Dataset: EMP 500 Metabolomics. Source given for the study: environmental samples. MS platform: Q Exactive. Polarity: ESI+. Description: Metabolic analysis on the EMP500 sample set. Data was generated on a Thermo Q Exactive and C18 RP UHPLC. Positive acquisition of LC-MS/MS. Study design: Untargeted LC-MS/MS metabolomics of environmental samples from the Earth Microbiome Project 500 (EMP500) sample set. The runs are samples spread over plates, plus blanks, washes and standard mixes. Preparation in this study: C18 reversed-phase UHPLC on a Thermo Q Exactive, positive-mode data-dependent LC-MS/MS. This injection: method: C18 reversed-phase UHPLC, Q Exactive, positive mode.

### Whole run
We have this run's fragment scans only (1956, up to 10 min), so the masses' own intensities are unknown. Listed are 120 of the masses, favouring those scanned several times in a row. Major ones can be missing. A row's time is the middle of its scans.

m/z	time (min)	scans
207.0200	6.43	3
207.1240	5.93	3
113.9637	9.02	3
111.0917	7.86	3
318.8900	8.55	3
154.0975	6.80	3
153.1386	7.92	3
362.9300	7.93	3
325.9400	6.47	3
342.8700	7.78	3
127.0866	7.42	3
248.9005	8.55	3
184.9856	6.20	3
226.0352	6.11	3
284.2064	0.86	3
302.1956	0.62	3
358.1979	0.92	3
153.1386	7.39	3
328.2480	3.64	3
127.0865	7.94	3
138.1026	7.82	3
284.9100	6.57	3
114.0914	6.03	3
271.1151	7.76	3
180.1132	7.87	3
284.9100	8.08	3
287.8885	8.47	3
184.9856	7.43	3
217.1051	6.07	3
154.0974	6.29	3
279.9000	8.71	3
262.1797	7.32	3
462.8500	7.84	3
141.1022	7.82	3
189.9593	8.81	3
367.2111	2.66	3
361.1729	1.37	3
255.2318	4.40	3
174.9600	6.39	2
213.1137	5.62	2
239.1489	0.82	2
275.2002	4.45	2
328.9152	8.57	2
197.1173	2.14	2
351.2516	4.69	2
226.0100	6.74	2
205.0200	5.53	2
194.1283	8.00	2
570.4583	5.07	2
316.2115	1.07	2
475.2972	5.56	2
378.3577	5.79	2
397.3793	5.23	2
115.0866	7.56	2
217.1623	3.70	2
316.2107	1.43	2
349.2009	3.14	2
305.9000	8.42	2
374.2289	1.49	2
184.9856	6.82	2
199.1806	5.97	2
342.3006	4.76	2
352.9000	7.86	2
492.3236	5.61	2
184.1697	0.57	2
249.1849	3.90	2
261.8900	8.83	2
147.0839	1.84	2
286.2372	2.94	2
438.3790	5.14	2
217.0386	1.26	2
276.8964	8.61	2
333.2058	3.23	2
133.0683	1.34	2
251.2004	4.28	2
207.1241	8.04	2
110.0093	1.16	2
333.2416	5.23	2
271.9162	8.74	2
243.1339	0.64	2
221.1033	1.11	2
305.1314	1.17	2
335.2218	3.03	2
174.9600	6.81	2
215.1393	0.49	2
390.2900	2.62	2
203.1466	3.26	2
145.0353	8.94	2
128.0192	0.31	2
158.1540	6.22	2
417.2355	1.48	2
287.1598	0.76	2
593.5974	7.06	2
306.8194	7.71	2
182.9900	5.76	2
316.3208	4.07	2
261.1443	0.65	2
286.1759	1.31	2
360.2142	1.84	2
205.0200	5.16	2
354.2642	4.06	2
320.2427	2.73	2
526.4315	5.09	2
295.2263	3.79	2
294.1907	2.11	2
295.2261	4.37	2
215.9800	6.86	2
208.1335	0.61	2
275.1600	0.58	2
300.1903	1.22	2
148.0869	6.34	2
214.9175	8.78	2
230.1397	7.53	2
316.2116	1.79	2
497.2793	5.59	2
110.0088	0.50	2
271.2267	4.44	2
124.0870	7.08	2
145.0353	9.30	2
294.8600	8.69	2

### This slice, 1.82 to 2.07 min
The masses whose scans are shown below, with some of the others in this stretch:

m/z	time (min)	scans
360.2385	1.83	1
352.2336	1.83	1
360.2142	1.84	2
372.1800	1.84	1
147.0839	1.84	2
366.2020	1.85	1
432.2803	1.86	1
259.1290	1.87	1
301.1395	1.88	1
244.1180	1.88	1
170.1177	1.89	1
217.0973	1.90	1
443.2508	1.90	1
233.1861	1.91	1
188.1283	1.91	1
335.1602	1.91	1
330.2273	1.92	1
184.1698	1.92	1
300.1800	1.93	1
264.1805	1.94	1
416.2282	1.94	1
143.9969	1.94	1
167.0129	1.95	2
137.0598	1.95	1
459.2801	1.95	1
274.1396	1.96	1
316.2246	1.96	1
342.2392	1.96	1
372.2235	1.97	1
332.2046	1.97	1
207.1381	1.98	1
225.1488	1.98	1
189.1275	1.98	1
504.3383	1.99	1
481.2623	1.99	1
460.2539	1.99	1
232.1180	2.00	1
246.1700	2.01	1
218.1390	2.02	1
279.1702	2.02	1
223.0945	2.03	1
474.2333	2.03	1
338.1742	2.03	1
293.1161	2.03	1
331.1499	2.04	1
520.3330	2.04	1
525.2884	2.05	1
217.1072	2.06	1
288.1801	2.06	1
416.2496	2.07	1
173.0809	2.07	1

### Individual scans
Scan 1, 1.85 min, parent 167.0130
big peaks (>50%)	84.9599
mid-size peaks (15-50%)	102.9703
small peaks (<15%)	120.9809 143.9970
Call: Reads as inorganic or metal-containing ion. Estimated probability 0.80.

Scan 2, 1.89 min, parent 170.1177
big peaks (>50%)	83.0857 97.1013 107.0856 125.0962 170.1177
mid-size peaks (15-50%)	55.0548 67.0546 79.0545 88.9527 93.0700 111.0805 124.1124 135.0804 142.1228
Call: Ion formula C9H16NO2+; adduct and structure open. Estimated probability 1.00.
Peak formulas, by exact mass:
  m/z 170.1177 C9H16NO2+ precursor
  m/z 142.1228 C8H16NO+ (loss of CO)
  m/z 135.0804 C9H11O+ (loss of H2O + NH3)
  m/z 125.0962 C8H13O+ (loss of CH3NO)
  m/z 124.1124 C8H14N+ (loss of CH2O2)
  m/z 111.0805 C7H11O+ (loss of C2H5NO)
  m/z 107.0856 C8H11+ (loss of CH5NO2)
  m/z 97.1013 C7H13+ (loss of C2H3NO2)
  m/z 93.0700 C7H9+ (loss of C2H7NO2)
  m/z 83.0857 C6H11+ (loss of C3H5NO2)
  m/z 79.0545 C6H7+ (loss of C3H9NO2)
  m/z 67.0546 C5H7+
  m/z 55.0548 C4H7+

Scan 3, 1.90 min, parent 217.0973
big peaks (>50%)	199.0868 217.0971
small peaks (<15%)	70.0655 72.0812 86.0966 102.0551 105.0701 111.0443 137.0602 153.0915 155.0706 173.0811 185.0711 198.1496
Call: C12H13N2O2+; most likely C12H12N2O2 as [M+H]+. No structure assigned. Estimated probability 0.84.
Possible structures for C12H12N2O2 [M+H]+ (probability):
  2-[(E)-hydroxyiminomethyl]-5,7-dimethylquinolin-8-ol, Cc1cc(C)c2ccc(C=NO)nc2c1O (0.33)
  Caerulomycin F, COc1cc(CO)nc(-c2ccccn2)c1 (0.06)
  ON=C1CCc2cc3c(cc21)C(=NO)CC3 (0.03)
  something else (0.58)
Peak formulas, by exact mass:
  m/z 217.0971 C12H13N2O2+ precursor
  m/z 199.0868 C12H11N2O+ (loss of H2O)
  m/z 185.0711 C11H9N2O+ (loss of CH4O)
  m/z 137.0602 C8H9O2+ (loss of C4H4N2)
  m/z 111.0443 C6H7O2+
  m/z 105.0701 C8H9+
  m/z 102.0551 C4H8NO2+
  m/z 70.0655 C4H8N+

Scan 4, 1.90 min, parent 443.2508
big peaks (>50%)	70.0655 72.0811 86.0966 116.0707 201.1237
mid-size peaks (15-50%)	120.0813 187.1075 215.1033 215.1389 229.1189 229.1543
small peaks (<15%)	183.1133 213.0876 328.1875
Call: C20H35N4O7+; most likely C20H34N4O7 as [M+H]+. No structure assigned. Estimated probability 0.97.
Peak formulas, by exact mass:
  m/z 328.1875 C15H26N3O5+
  m/z 229.1543 C11H21N2O3+
  m/z 229.1189 C10H17N2O4+
  m/z 215.1389 C10H19N2O3+
  m/z 215.1033 C9H15N2O4+
  m/z 213.0876 C9H13N2O4+
  m/z 201.1237 C9H17N2O3+
  m/z 187.1075 C8H15N2O3+
  m/z 183.1133 C9H15N2O2+
  m/z 120.0813 C8H10N+
  m/z 116.0707 C5H10NO2+
  m/z 86.0966 C5H12N+
  m/z 72.0811 C4H10N+
  m/z 70.0655 C4H8N+

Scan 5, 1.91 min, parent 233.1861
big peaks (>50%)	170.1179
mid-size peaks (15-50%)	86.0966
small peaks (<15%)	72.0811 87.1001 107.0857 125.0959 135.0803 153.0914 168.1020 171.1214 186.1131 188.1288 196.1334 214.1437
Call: Best ion formula, uncertain: C11H25N2O3+. Estimated probability 0.80.
Peak formulas, by exact mass:
  m/z 188.1288 C9H18NO3+ (loss of C2H7N)
  m/z 170.1179 C9H16NO2+
  m/z 125.0959 C8H13O+
  m/z 107.0857 C8H11+
  m/z 86.0966 C5H12N+
  m/z 72.0811 C4H10N+

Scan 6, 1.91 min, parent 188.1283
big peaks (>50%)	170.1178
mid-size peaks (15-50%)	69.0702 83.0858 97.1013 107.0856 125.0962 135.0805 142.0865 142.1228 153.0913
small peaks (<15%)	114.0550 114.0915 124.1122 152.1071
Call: C9H18NO3+; most likely C9H17NO3 as [M+H]+. No structure assigned. Estimated probability 0.96. Likely class: Fatty Acyls.
Possible structures for C9H17NO3 [M+H]+ (probability):
  9-amino-9-oxononanoic acid, NC(=O)CCCCCCCC(=O)O (0.32)
  8-amino-7-oxononanoic acid, CC(N)C(=O)CCCCCC(=O)O (0.07)
  8-amino-2-methyl-8-oxooctanoic acid, CC(CCCCCC(N)=O)C(=O)O (0.05)
  something else (0.56)
Peak formulas, by exact mass:
  m/z 170.1178 C9H16NO2+ (loss of H2O)
  m/z 153.0913 C9H13O2+ (loss of H2O + NH3)
  m/z 152.1071 C9H14NO+ (loss of 2 H2O)
  m/z 142.1228 C8H16NO+ (loss of CH2O2)
  m/z 142.0865 C7H12NO2+ (loss of C2H6O)
  m/z 135.0805 C9H11O+ (loss of 2 H2O + NH3)
  m/z 125.0962 C8H13O+ (loss of CH5NO2)
  m/z 124.1122 C8H14N+ (loss of CH2O2 + H2O)
  m/z 114.0915 C6H12NO+ (loss of C3H6O2)
  m/z 114.0550 C5H8NO2+ (loss of C4H10O)
  m/z 107.0856 C8H11+
  m/z 97.1013 C7H13+ (loss of C2H5NO3)
  m/z 83.0858 C6H11+
  m/z 69.0702 C5H9+

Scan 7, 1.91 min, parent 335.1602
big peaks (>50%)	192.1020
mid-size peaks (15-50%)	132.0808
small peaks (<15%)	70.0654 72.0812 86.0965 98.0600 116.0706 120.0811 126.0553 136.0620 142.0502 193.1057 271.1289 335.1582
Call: C17H23N2O5+; most likely C17H22N2O5 as [M+H]+. No structure assigned. Estimated probability 0.97. Likely class: Carboxylic acids and derivatives.
Peak formulas, by exact mass:
  m/z 335.1582 C17H23N2O5+ precursor
  m/z 271.1289 C12H19N2O5+ (loss of C5H4)
  m/z 192.1020 C11H14NO2+
  m/z 142.0502 C6H8NO3+
  m/z 132.0808 C9H10N+
  m/z 126.0553 C6H8NO2+
  m/z 120.0811 C8H10N+
  m/z 116.0706 C5H10NO2+
  m/z 98.0600 C5H8NO+
  m/z 86.0965 C5H12N+
  m/z 72.0812 C4H10N+
  m/z 70.0654 C4H8N+

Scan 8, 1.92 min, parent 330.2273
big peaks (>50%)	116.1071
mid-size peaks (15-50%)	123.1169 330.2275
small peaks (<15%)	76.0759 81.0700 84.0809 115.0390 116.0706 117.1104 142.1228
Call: C17H32NO5+; most likely C17H31NO5 as [M+H]+. No structure assigned. Estimated probability 0.97. Likely class: Fatty Acyls.
Possible structures for C17H31NO5 [M+H]+ (probability):
  COCCN1C(C)(C)CC(OC(=O)CCCC(=O)O)CC1(C)C (in silico) (0.09)
  COCCN1C(C)(C)CC(OC(=O)CCC(=O)OC)CC1(C)C (in silico) (0.06)
  something else (0.85)
Peak formulas, by exact mass:
  m/z 330.2275 C17H32NO5+ precursor
  m/z 142.1228 C8H16NO+
  m/z 123.1169 C9H15+
  m/z 116.1071 C6H14NO+
  m/z 116.0706 C5H10NO2+
  m/z 115.0390 C5H7O3+
  m/z 84.0809 C5H10N+
  m/z 81.0700 C6H9+
  m/z 76.0759 C3H10NO+

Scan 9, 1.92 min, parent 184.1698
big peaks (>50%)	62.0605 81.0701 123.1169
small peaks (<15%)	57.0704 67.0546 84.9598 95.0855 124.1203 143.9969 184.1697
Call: Ion formula C11H22NO+; adduct and structure open. Estimated probability 0.99.
Peak formulas, by exact mass:
  m/z 184.1697 C11H22NO+ precursor
  m/z 123.1169 C9H15+ (loss of C2H7NO)
  m/z 95.0855 C7H11+ (loss of C4H11NO)
  m/z 81.0701 C6H9+
  m/z 67.0546 C5H7+
  m/z 62.0605 C2H8NO+
  m/z 57.0704 C4H9+

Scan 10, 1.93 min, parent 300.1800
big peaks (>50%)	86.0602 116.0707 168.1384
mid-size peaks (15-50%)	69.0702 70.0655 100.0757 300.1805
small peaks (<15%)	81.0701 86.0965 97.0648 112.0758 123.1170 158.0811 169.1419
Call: Ion formula C15H26NO5+; adduct and structure open. Estimated probability 0.94.
Peak formulas, by exact mass:
  m/z 300.1805 C15H26NO5+ precursor
  m/z 168.1384 C10H18NO+
  m/z 158.0811 C7H12NO3+
  m/z 123.1170 C9H15+
  m/z 116.0707 C5H10NO2+
  m/z 112.0758 C6H10NO+
  m/z 100.0757 C5H10NO+
  m/z 97.0648 C6H9O+
  m/z 86.0965 C5H12N+
  m/z 86.0602 C4H8NO+
  m/z 81.0701 C6H9+
  m/z 70.0655 C4H8N+
  m/z 69.0702 C5H9+

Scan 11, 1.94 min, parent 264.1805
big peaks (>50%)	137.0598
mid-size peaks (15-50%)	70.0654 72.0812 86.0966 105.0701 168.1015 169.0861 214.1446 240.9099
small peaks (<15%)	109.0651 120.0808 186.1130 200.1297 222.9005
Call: C12H26NO5+; most likely C12H25NO5 as [M+H]+. No structure assigned. Estimated probability 0.79. Likely class: Carboxylic acids and derivatives. This scan alone may not settle the call.
Possible structures for C12H25NO5 [M+H]+ (probability):
  CCCCCC(NCC(O)C(O)CO)C(=O)OC (in silico) (0.13)
  something else (0.87)
Peak formulas, by exact mass:
  m/z 214.1446 C11H20NO3+
  m/z 186.1130 C9H16NO3+
  m/z 169.0861 C9H13O3+
  m/z 168.1015 C9H14NO2+
  m/z 137.0598 C8H9O2+
  m/z 120.0808 C8H10N+
  m/z 109.0651 C7H9O+
  m/z 105.0701 C8H9+
  m/z 86.0966 C5H12N+
  m/z 72.0812 C4H10N+
  m/z 70.0654 C4H8N+

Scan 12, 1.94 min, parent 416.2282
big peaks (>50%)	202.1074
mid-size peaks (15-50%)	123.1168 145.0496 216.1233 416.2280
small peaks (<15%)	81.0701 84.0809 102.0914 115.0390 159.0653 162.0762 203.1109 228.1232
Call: C20H34NO8+; most likely C20H33NO8 as [M+H]+. No structure assigned. Estimated probability 0.94.
Peak formulas, by exact mass:
  m/z 416.2280 C20H34NO8+ precursor
  m/z 228.1232 C11H18NO4+
  m/z 216.1233 C10H18NO4+
  m/z 202.1074 C9H16NO4+
  m/z 162.0762 C6H12NO4+
  m/z 159.0653 C7H11O4+
  m/z 145.0496 C6H9O4+
  m/z 123.1168 C9H15+
  m/z 115.0390 C5H7O3+
  m/z 102.0914 C5H12NO+
  m/z 84.0809 C5H10N+
  m/z 81.0701 C6H9+

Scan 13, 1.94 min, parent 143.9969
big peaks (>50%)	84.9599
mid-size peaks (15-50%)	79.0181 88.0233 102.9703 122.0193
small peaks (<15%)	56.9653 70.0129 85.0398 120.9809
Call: Reads as inorganic or metal-containing ion. This scan alone may not settle the call. Estimated probability 0.75.

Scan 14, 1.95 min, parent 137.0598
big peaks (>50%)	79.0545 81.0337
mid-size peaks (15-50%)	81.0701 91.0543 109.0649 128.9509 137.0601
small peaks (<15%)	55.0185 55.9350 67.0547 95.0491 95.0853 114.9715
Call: Ion formula C8H9O2+; adduct and structure open. Estimated probability 1.00.
Peak formulas, by exact mass:
  m/z 137.0601 C8H9O2+ precursor
  m/z 109.0649 C7H9O+ (loss of CO)
  m/z 95.0491 C6H7O+ (loss of C2H2O)
  m/z 91.0543 C7H7+ (loss of CH2O2)
  m/z 81.0701 C6H9+ (loss of C2O2)
  m/z 81.0337 C5H5O+ (loss of C3H4O)
  m/z 79.0545 C6H7+ (loss of C2H2O2)
  m/z 67.0547 C5H7+ (loss of C3H2O2)

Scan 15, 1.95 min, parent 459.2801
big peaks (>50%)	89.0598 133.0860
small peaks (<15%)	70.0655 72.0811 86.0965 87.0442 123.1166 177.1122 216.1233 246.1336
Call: [M+H]+ of C20H42O11; best candidate, uncertain: decaethylene glycol, OCCOCCOCCOCCOCCOCCOCCOCCOCCOCCO. Estimated probability 0.64. Likely class: Organooxygen compounds.
Possible structures for C20H42O11 [M+H]+ (probability):
  decaethylene glycol, OCCOCCOCCOCCOCCOCCOCCOCCOCCOCCO (0.64)
  something else (0.36)
Peak formulas, by exact mass:
  m/z 177.1122 C8H17O4+
  m/z 133.0860 C6H13O3+
  m/z 123.1166 C9H15+
  m/z 89.0598 C4H9O2+
  m/z 87.0442 C4H7O2+

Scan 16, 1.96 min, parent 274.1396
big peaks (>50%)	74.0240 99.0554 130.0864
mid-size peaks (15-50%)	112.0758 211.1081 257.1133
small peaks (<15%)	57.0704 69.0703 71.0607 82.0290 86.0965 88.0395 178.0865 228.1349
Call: C11H20N3O5+; most likely C11H19N3O5 as [M+H]+. No structure assigned. Estimated probability 0.84. Likely class: Carboxylic acids and derivatives.
Peak formulas, by exact mass:
  m/z 257.1133 C11H17N2O5+ (loss of NH3)
  m/z 228.1349 C10H18N3O3+ (loss of CH2O2)
  m/z 211.1081 C10H15N2O3+ (loss of CH5NO2)
  m/z 178.0865 C10H12NO2+
  m/z 130.0864 C6H12NO2+
  m/z 112.0758 C6H10NO+
  m/z 99.0554 C4H7N2O+
  m/z 88.0395 C3H6NO2+
  m/z 86.0965 C5H12N+
  m/z 82.0290 C4H4NO+
  m/z 74.0240 C2H4NO2+
  m/z 71.0607 C3H7N2+
  m/z 69.0703 C5H9+
  m/z 57.0704 C4H9+

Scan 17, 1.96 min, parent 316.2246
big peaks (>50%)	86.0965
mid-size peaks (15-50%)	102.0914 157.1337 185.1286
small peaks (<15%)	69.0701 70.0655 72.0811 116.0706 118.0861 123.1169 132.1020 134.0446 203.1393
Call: C15H30N3O4+; most likely C15H29N3O4 as [M+H]+. No structure assigned. Estimated probability 0.92.
Peak formulas, by exact mass:
  m/z 203.1393 C9H19N2O3+
  m/z 185.1286 C9H17N2O2+
  m/z 157.1337 C8H17N2O+
  m/z 134.0446 C4H8NO4+
  m/z 132.1020 C6H14NO2+
  m/z 123.1169 C9H15+
  m/z 116.0706 C5H10NO2+
  m/z 102.0914 C5H12NO+
  m/z 86.0965 C5H12N+
  m/z 72.0811 C4H10N+
  m/z 70.0655 C4H8N+

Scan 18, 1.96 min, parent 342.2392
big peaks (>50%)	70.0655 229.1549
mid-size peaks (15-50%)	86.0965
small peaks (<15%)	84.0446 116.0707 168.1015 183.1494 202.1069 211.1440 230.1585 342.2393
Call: [M+H]+, C17H31N3O4, CCC(C)C(N)C(=O)N1CCCC1C(=O)NC(C(=O)O)C(C)CC, diprotin A [level 2] Stereochemistry is not determined. Class: Organic acids and derivatives / Carboxylic acids and derivatives.
Peak formulas, by exact mass:
  m/z 342.2393 C17H32N3O4+ precursor
  m/z 229.1549 C11H21N2O3+
  m/z 211.1440 C11H19N2O2+
  m/z 183.1494 C10H19N2O+
  m/z 116.0707 C5H10NO2+
  m/z 86.0965 C5H12N+
  m/z 84.0446 C4H6NO+
  m/z 70.0655 C4H8N+

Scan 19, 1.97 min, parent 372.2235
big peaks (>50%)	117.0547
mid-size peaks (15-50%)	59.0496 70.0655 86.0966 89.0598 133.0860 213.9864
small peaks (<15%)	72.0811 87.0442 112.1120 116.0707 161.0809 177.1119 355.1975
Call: Ion formula C15H34NO9+; adduct and structure open. Estimated probability 0.99. Likely class: Carboxylic acids and derivatives.
Peak formulas, by exact mass:
  m/z 355.1975 C15H31O9+ (loss of NH3)
  m/z 177.1119 C8H17O4+
  m/z 161.0809 C7H13O4+
  m/z 133.0860 C6H13O3+
  m/z 117.0547 C5H9O3+
  m/z 89.0598 C4H9O2+
  m/z 87.0442 C4H7O2+
  m/z 59.0496 C3H7O+

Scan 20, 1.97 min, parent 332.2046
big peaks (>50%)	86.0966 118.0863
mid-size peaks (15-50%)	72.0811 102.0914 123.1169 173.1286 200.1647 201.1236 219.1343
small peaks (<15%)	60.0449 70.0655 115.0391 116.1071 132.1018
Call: By mass alone: 123.1169 C9H15+, 118.0863 C5H12NO2+, 115.0391 C5H7O3+, 86.0966 C5H12N+, 72.0811 C4H10N+, 70.0655 C4H8N+, 60.0449 C2H6NO+. Often a marker: 86.0966 (leucine or isoleucine immonium); isomers are possible.

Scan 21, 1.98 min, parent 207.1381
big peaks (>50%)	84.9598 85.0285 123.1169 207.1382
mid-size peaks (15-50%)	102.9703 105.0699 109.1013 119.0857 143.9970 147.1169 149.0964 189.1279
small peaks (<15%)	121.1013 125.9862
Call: C13H19O2+; most likely C13H18O2 as [M+H]+. No structure assigned. Estimated probability 0.87.
Peak formulas, by exact mass:
  m/z 207.1382 C13H19O2+ precursor
  m/z 189.1279 C13H17O+ (loss of H2O)
  m/z 149.0964 C10H13O+ (loss of C3H6O)
  m/z 147.1169 C11H15+ (loss of C2H4O2)
  m/z 123.1169 C9H15+ (loss of C4H4O2)
  m/z 121.1013 C9H13+ (loss of C4H6O2)
  m/z 119.0857 C9H11+ (loss of C4H8O2)
  m/z 109.1013 C8H13+ (loss of C5H6O2)
  m/z 105.0699 C8H9+
  m/z 85.0285 C4H5O2+

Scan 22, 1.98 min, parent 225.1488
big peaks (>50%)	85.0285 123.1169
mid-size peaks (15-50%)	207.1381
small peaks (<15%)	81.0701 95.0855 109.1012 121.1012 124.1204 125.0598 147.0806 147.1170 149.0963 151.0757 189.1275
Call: Ion formula C13H21O3+; adduct and structure open. Estimated probability 1.00.
Peak formulas, by exact mass:
  m/z 207.1381 C13H19O2+ (loss of H2O)
  m/z 189.1275 C13H17O+ (loss of 2 H2O)
  m/z 149.0963 C10H13O+ (loss of C3H8O2)
  m/z 125.0598 C7H9O2+
  m/z 123.1169 C9H15+
  m/z 121.1012 C9H13+
  m/z 109.1012 C8H13+
  m/z 85.0285 C4H5O2+
  m/z 81.0701 C6H9+

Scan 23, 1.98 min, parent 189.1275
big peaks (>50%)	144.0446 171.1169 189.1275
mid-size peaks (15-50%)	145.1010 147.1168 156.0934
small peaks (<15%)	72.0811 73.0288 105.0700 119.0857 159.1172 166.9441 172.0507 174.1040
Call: Elutes with scan 21, and the two masses fit one molecule, C13H18O2, as [M+H]+ there and [M+H-H2O]+ here. So this ion is probably C13H17O+.
Peak formulas, by exact mass:
  m/z 189.1275 C13H17O+ precursor
  m/z 171.1169 C13H15+ (loss of H2O)
  m/z 159.1172 C12H15+ (loss of CH2O)
  m/z 156.0934 C12H12+•
  m/z 147.1168 C11H15+ (loss of C2H2O)
  m/z 145.1010 C11H13+ (loss of C2H4O)
  m/z 119.0857 C9H11+ (loss of C4H6O)
  m/z 105.0700 C8H9+ (loss of C5H8O)

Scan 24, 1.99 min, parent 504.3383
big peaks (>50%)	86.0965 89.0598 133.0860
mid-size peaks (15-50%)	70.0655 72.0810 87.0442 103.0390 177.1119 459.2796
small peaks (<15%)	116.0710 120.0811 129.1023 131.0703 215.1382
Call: Best ion formula, uncertain: C22H50NO11+. Estimated probability 0.70.
Peak formulas, by exact mass:
  m/z 459.2796 C20H43O11+ (loss of C2H7N)
  m/z 177.1119 C8H17O4+
  m/z 133.0860 C6H13O3+
  m/z 131.0703 C6H11O3+
  m/z 103.0390 C4H7O3+
  m/z 89.0598 C4H9O2+
  m/z 87.0442 C4H7O2+

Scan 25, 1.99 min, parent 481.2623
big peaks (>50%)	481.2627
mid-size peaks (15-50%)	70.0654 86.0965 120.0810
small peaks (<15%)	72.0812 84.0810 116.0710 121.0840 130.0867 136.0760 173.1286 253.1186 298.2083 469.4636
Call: Appears at about the same time as scan 15, and the two masses fit one molecule, C20H42O11, as [M+H]+ there and [M+Na]+ here. From this scan alone: By mass alone: 130.0867 C6H12NO2+, 120.0810 C8H10N+, 116.0710 C5H10NO2+, 86.0965 C5H12N+, 84.0810 C5H10N+, 72.0812 C4H10N+, 70.0654 C4H8N+. Often a marker: 120.0810 (phenylalanine immonium), 86.0965 (leucine or isoleucine immonium), 70.0654 (proline immonium); isomers are possible.

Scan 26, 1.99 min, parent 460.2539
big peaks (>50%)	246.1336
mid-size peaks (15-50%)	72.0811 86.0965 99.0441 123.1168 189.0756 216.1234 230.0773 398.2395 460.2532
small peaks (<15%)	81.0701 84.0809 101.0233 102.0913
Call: C22H38NO9+; most likely C22H37NO9 as [M+H]+. No structure assigned. Estimated probability 0.82.
Possible structures for C22H37NO9 [M+H]+ (probability):
  COC(=O)CCC(=O)OC1CC(C)(C)N(CCOC(=O)CCC(=O)OCCO)C(C)(C)C1 (in silico) (0.20)
  something else (0.80)
Peak formulas, by exact mass:
  m/z 460.2532 C22H38NO9+ precursor
  m/z 246.1336 C11H20NO5+
  m/z 230.0773 C10H14O6+•
  m/z 216.1234 C10H18NO4+
  m/z 189.0756 C8H13O5+
  m/z 123.1168 C9H15+
  m/z 102.0913 C5H12NO+
  m/z 101.0233 C4H5O3+
  m/z 99.0441 C5H7O2+
  m/z 86.0965 C5H12N+
  m/z 84.0809 C5H10N+
  m/z 81.0701 C6H9+
  m/z 72.0811 C4H10N+

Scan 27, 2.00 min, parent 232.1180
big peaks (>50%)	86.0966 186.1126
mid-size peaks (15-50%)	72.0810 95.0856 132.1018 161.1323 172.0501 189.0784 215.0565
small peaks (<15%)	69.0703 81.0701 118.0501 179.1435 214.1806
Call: C10H18NO5+; most likely C10H17NO5 as [M+H]+. No structure assigned. Estimated probability 0.81. Likely class: Carboxylic acids and derivatives.
Peak formulas, by exact mass:
  m/z 186.1126 C9H16NO3+ (loss of CH2O2)
  m/z 132.1018 C6H14NO2+
  m/z 118.0501 C4H8NO3+
  m/z 95.0856 C7H11+
  m/z 86.0966 C5H12N+
  m/z 81.0701 C6H9+
  m/z 72.0810 C4H10N+
  m/z 69.0703 C5H9+

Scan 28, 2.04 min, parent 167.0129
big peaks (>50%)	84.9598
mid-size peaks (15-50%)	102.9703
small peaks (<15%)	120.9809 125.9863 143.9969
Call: Reads as inorganic or metal-containing ion. Estimated probability 0.80.

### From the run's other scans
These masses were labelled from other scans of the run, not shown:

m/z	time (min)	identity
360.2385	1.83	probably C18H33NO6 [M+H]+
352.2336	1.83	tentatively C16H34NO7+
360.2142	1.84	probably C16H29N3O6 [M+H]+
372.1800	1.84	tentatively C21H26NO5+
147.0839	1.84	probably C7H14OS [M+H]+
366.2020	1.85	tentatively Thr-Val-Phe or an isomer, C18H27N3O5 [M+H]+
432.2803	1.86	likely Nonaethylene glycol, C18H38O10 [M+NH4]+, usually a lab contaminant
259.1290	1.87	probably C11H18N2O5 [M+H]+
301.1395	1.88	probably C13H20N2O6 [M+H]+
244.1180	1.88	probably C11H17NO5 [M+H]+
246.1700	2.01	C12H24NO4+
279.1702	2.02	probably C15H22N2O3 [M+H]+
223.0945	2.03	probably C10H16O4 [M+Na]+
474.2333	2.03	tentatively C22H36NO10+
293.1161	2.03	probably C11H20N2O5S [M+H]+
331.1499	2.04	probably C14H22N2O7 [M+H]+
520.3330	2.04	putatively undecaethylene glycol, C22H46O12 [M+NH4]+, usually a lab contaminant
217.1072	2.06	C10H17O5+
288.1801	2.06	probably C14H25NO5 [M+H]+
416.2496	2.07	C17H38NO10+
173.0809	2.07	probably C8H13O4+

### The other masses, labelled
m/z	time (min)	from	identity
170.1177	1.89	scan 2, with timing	probably [M+H-H2O]+ of the molecule that gives 188.1283 (C9H17NO3)
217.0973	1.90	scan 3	probably C12H12N2O2 [M+H]+
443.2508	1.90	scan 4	probably C20H34N4O7 [M+H]+
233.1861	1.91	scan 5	tentatively C11H25N2O3+
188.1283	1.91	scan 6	probably C9H17NO3 [M+H]+
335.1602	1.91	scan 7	probably C17H22N2O5 [M+H]+
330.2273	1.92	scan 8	probably C17H31NO5 [M+H]+
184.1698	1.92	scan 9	C11H22NO+
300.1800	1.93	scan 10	C15H26NO5+
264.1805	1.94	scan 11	probably C12H25NO5 [M+H]+
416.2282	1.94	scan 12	probably C20H33NO8 [M+H]+
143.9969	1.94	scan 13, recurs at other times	probably an inorganic or metal-containing ion (perhaps background, or a peak's tail)
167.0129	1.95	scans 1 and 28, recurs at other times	probably an inorganic or metal-containing ion (perhaps background, or a peak's tail)
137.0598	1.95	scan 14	C8H9O2+
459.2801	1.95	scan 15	tentatively decaethylene glycol, C20H42O11 [M+H]+, usually a lab contaminant
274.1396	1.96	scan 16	probably C11H19N3O5 [M+H]+
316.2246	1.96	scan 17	probably C15H29N3O4 [M+H]+
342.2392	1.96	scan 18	putatively diprotin A or an isomer, C17H31N3O4 [M+H]+
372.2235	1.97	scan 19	C15H34NO9+
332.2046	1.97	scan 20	not assigned
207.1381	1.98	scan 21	probably C13H18O2 [M+H]+
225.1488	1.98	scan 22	C13H21O3+
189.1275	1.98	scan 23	C13H17O+
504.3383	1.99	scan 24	tentatively C22H50NO11+
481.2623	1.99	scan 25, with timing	probably [M+Na]+ of the molecule that gives 459.2801 (tentatively decaethylene glycol), usually a lab contaminant
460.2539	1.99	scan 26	probably C22H37NO9 [M+H]+
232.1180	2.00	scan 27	probably C10H17NO5 [M+H]+
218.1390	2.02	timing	probably [M+NH4]+ of the molecule that gives 223.0945 (C10H16O4)
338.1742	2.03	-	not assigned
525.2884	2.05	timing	probably [M+Na]+ of the molecule that gives 520.3330 (putatively undecaethylene glycol), usually a lab contaminant

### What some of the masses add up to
- At 1.91 min, 2 masses probably come from one molecule, C9H17NO3: 188.1283 [M+H]+ and 170.1177 [M+H-H2O]+.
- At 1.95 min, 2 masses probably come from one molecule, tentatively decaethylene glycol (C20H42O11), usually a lab contaminant: 459.2801 [M+H]+ and 481.2623 [M+Na]+.
- At 2.03 min, 2 masses probably come from one molecule, C10H16O4: 223.0945 [M+Na]+ and 218.1390 [M+NH4]+.
- At 2.04 min, 2 masses probably come from one molecule, putatively undecaethylene glycol (C22H46O12), usually a lab contaminant: 520.3330 [M+NH4]+ and 525.2884 [M+Na]+.